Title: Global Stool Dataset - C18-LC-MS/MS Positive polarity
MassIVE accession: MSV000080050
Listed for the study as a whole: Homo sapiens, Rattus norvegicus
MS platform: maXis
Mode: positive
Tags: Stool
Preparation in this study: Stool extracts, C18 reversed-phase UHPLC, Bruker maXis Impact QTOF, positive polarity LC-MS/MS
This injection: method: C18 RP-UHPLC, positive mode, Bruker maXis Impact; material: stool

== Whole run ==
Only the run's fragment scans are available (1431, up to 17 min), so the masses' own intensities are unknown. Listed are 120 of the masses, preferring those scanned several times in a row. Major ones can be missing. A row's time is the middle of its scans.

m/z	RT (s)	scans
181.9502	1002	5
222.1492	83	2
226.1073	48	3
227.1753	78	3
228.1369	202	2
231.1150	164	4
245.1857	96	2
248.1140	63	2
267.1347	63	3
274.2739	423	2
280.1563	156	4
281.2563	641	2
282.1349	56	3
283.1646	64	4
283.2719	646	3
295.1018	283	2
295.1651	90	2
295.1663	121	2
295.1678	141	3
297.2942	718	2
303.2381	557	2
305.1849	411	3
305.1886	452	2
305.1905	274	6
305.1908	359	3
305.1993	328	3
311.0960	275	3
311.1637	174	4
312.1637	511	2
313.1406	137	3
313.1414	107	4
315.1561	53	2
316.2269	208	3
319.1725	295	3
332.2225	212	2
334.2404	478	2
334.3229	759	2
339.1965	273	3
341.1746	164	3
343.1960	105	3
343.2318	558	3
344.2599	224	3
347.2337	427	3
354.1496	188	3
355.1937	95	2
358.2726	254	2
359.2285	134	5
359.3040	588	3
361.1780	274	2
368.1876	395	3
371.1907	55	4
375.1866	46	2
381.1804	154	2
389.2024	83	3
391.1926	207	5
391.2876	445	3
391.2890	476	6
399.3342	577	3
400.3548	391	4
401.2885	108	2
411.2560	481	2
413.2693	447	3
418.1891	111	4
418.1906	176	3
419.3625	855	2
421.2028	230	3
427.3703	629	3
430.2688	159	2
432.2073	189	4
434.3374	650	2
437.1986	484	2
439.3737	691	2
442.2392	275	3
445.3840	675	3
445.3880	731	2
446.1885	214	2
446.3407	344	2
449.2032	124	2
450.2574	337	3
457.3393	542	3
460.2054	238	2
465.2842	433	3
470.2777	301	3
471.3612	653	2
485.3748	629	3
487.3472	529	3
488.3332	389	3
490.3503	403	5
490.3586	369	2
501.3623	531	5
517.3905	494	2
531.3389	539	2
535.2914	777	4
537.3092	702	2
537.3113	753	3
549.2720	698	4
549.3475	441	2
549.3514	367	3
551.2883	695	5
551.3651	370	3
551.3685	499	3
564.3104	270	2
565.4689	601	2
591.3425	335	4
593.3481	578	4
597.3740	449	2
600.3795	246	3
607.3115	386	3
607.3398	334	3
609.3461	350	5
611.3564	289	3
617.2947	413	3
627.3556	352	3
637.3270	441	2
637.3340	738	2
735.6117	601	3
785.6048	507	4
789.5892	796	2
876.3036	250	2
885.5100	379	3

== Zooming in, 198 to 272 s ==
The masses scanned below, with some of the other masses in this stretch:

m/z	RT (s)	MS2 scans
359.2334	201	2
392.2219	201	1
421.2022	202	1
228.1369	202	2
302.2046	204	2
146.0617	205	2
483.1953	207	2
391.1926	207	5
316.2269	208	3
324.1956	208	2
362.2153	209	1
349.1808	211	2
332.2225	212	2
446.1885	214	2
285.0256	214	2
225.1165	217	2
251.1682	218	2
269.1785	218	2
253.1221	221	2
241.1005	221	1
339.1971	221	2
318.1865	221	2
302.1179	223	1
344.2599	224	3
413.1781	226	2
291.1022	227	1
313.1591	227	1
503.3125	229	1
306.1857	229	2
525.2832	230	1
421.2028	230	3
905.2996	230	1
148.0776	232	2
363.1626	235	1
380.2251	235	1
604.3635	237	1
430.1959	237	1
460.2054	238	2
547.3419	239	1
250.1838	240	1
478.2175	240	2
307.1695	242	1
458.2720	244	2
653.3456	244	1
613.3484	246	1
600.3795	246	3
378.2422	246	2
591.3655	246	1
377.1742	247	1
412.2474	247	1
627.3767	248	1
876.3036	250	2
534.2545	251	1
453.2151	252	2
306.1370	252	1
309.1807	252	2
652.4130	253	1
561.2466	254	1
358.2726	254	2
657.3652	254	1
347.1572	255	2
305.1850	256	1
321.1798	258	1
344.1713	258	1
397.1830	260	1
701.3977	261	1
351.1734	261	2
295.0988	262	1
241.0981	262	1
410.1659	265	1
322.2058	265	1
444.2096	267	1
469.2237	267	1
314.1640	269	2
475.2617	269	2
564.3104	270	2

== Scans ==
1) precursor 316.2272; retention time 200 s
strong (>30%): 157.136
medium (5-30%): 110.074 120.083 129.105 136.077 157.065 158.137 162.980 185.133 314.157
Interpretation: Ion formula probably C20H30NO2+. Much of the strong signal is not assigned to this ion.

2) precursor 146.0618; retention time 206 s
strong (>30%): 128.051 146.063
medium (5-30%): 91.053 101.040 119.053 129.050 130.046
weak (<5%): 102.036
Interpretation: Mass differences fit H2O to 128.051, CH3NO to 101.040.

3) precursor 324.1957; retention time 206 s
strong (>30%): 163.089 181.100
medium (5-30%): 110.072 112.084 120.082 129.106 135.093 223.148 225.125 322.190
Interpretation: Ion formula probably C21H26NO2+. Confidence 0.67.
Fragment ions:
  m/z 225.125 C16H17O+ loss of C5H9NO
  m/z 223.148 C17H19+
  m/z 181.100 C14H13+

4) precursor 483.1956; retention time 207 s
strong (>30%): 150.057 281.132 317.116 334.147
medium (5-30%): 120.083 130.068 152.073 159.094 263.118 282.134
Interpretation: No annotation.

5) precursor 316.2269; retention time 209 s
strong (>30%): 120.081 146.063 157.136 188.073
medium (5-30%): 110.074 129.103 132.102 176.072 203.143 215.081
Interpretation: Ion formula probably C20H30NO2+. Much of the strong signal is not assigned to this ion.

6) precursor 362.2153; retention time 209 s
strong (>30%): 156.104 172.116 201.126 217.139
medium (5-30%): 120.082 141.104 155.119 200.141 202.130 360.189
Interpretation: Unknown.

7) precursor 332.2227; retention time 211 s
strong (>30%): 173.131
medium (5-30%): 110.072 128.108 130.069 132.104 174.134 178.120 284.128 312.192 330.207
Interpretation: Ion formula probably C20H30NO3+. Confidence 0.55.
Fragment ions:
  m/z 173.131 C13H17+
  m/z 128.108 C7H14NO+

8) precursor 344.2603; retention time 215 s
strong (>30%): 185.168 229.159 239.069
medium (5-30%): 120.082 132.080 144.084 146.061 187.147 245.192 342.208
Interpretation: No confident match or formula.

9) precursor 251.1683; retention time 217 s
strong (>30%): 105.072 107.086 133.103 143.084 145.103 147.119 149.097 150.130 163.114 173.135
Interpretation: Not annotated.

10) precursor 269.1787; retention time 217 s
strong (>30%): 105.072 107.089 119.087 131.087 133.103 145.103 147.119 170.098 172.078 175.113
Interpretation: Not annotated.

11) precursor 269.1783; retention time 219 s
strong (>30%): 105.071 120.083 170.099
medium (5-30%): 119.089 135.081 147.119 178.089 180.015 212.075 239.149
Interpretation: Unknown.

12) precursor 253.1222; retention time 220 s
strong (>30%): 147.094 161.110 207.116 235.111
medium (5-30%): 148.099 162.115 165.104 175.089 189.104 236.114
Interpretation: Ranked ion formulas (unconfirmed): C9H21N2O4S+, score 0.40. Mass differences fit H2O to 235.111, CH2O2 to 207.116.

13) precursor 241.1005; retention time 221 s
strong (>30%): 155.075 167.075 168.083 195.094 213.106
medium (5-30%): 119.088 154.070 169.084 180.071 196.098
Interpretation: Ranked ion formulas (unconfirmed): C11H17N2O2S+, score 0.88. Top candidate: [M+H]+ of C11H16N2O2S. If C11H17N2O2S+: fragments: 213.106 C10H17N2OS+, 195.094 C10H15N2S+, 168.083 C9H14NS+. Mass differences fit CO to 213.106, CH2O2 to 195.094.

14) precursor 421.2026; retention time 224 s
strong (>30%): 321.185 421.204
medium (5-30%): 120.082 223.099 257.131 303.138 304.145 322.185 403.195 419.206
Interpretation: Unknown.

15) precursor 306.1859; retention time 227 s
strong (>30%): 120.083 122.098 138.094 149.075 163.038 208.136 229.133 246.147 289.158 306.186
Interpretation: Mass differences fit NH3 to 289.158.

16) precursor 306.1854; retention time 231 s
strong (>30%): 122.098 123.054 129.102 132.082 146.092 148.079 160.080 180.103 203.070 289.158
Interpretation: Mass differences fit NH3 to 289.158.

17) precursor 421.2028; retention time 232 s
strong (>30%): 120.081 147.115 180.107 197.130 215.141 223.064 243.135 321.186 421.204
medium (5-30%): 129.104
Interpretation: Small ions: 120.081 C8H10N+. Possible markers: 120.081 (phenylalanine immonium).

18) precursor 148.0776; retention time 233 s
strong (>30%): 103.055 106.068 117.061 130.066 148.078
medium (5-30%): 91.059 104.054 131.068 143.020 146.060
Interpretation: Ion formula probably C6H14NOS+. This spectrum alone may not be enough to confirm it.

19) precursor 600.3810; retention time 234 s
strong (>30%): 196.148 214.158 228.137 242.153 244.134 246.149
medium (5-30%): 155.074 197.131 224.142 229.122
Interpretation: No confident match or formula.

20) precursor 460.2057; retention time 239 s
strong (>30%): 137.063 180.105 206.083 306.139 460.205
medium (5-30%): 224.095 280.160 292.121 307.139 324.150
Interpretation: Ion formula probably C23H30N3O7+. This scan alone may not settle the call. Confidence 0.70.
Fragment ions:
  m/z 460.205 C23H30N3O7+ (precursor)
  m/z 324.150 C22H18N3+

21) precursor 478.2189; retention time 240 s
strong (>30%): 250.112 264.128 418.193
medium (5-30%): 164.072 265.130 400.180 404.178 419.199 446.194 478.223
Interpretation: Mass differences fit CH4O to 446.194.

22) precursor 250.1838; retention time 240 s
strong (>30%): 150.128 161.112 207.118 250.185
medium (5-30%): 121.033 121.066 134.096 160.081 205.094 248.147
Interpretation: Unknown.

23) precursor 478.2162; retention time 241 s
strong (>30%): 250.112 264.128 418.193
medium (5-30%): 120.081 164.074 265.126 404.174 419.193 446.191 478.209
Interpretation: Mass differences fit CH4O to 446.191, C2H4O2 to 418.193. Small ions: 120.081 C8H10N+. Possible markers: 120.081 (phenylalanine immonium).

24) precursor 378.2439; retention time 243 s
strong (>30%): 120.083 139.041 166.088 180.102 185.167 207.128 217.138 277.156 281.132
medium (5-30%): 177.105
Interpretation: Ion formula probably C22H36NO2S+. This scan alone may not settle the call.

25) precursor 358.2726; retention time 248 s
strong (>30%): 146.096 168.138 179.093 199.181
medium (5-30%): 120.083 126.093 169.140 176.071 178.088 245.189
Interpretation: Ion formula probably C18H36N3O4+. This scan alone may not settle the call. Confidence 0.86.
Structure candidates for C18H35N3O4 [M+H]+, most likely first:
  Leu-leu-leu, CC(C)CC(N)C(=O)NC(CC(C)C)C(=O)NC(CC(C)C)C(=O)O 0.28
  Ile-Ile-Ile, CCC(C)C(N)C(=O)NC(C(=O)NC(C(=O)O)C(C)CC)C(C)CC 0.13
  Leu-Ile-Ile, CCC(C)C(NC(=O)C(NC(=O)C(N)CC(C)C)C(C)CC)C(=O)O 0.09
  Leu-Leu-Ile, CCC(C)C(NC(=O)C(CC(C)C)NC(=O)C(N)CC(C)C)C(=O)O 0.05
  Ile-Ile-Leu, CCC(C)C(N)C(=O)NC(C(=O)NC(CC(C)C)C(=O)O)C(C)CC 0.03
  other 0.42
Fragment ions:
  m/z 245.189 C17H25O+
  m/z 199.181 C11H23N2O+
  m/z 176.071 C10H10NO2+
  m/z 168.138 C10H18NO+
  m/z 146.096 C10H12N+

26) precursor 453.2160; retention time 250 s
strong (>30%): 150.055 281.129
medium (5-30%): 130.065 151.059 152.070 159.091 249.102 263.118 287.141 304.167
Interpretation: Ion C24H29N4O5+, likely [M+H]+ of C24H28N4O5; structure open. Confidence 0.75.
Fragment ions:
  m/z 281.129 C17H17N2O2+
  m/z 263.118 C17H15N2O+
  m/z 249.102 C16H13N2O+
  m/z 159.091 C10H11N2+
  m/z 152.070 C8H10NO2+
  m/z 150.055 C8H8NO2+
  m/z 130.065 C9H8N+

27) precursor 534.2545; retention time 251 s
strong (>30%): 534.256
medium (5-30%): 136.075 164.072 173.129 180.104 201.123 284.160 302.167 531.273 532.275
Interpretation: Unassigned.

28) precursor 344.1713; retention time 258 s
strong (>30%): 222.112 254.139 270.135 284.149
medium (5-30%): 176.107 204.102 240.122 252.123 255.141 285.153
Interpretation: Ranked ion formulas (unconfirmed): C16H26NO7+, score 0.51. Top candidate: [M+NH4]+ of C16H22O7. If C16H26NO7+: assigned product ions: 284.149 C14H22NO5+, 270.135 C13H20NO5+, 254.139 C13H20NO4+, 252.123 C13H18NO4+, 240.122 C12H18NO4+, 222.112 C12H16NO3+, 176.107 C11H14NO+. Mass differences fit C2H4O2 to 284.149.

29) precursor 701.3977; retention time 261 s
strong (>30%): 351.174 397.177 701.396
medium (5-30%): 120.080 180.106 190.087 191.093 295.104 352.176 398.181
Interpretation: Small ions: 120.080 C8H10N+.

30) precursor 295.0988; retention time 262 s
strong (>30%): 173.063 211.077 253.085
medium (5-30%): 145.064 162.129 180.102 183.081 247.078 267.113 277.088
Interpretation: Mass differences fit H2O to 277.088.

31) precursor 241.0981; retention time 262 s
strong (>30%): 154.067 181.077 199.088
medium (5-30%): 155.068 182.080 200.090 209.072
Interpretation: Ion formula probably C14H13N2O2+. This scan alone may not settle the call.

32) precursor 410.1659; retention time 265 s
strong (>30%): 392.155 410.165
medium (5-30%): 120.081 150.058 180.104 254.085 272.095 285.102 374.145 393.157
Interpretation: Mass differences fit H2O to 392.155, 2 H2O to 374.145. Small ions: 120.081 C8H10N+. Possible markers: 120.081 (phenylalanine immonium).

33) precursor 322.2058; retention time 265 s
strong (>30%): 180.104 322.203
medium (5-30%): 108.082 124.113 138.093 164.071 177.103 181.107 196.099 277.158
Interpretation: Small ions: 124.113 C8H14N+.

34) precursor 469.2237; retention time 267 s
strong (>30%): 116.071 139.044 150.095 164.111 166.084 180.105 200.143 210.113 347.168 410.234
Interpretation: Small ions: 116.071 C5H10NO2+.

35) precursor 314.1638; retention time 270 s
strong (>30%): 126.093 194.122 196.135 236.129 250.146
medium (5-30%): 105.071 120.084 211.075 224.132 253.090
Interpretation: Mass differences fit CH2O2 + H2O to 250.146.

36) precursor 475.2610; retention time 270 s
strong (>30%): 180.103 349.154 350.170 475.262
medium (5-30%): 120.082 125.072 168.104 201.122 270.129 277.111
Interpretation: Small ions: 125.072 C6H9N2O+, 120.082 C8H10N+. Possible markers: 120.082 (phenylalanine immonium).

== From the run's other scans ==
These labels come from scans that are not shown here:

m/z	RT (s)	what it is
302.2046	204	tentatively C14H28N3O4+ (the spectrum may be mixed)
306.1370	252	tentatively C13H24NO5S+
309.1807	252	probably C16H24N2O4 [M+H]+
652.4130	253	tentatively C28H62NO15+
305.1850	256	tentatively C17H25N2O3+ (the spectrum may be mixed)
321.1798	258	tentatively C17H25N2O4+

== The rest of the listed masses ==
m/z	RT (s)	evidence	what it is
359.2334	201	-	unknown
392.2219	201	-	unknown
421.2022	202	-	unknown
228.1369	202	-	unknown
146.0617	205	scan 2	unknown
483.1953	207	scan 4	unknown
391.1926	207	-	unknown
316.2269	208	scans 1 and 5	tentatively C20H30NO2+ (the spectrum may be mixed)
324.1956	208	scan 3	tentatively C21H26NO2+
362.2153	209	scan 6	unknown
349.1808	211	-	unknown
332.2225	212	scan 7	tentatively C20H30NO3+
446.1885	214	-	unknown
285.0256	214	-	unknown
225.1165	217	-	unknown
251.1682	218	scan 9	unknown
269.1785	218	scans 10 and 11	unknown
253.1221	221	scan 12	unknown
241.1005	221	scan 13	unknown
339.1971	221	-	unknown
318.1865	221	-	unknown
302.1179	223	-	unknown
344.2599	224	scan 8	unknown
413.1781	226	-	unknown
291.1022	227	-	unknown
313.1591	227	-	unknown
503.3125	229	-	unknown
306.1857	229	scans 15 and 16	unknown
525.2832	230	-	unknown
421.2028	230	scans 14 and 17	unknown
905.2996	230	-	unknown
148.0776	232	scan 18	tentatively C6H14NOS+
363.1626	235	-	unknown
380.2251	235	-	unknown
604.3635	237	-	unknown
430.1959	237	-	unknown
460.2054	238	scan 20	tentatively C23H30N3O7+
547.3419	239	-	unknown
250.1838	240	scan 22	unknown
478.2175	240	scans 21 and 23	unknown
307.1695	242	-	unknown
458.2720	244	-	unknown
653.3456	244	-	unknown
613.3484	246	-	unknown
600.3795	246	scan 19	unknown
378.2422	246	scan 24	tentatively C22H36NO2S+
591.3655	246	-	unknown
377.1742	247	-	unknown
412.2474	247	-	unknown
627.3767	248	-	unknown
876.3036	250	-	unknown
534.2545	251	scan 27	unknown
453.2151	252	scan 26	probably C24H28N4O5 [M+H]+
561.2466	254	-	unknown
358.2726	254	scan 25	tentatively C18H36N3O4+
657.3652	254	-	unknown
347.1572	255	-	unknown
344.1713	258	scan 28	unknown
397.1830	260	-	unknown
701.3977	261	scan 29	unknown
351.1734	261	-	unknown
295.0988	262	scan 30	unknown
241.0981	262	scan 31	tentatively C14H13N2O2+
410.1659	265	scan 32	unknown
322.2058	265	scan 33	unknown
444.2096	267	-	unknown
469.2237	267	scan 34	unknown
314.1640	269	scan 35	unknown
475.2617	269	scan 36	unknown
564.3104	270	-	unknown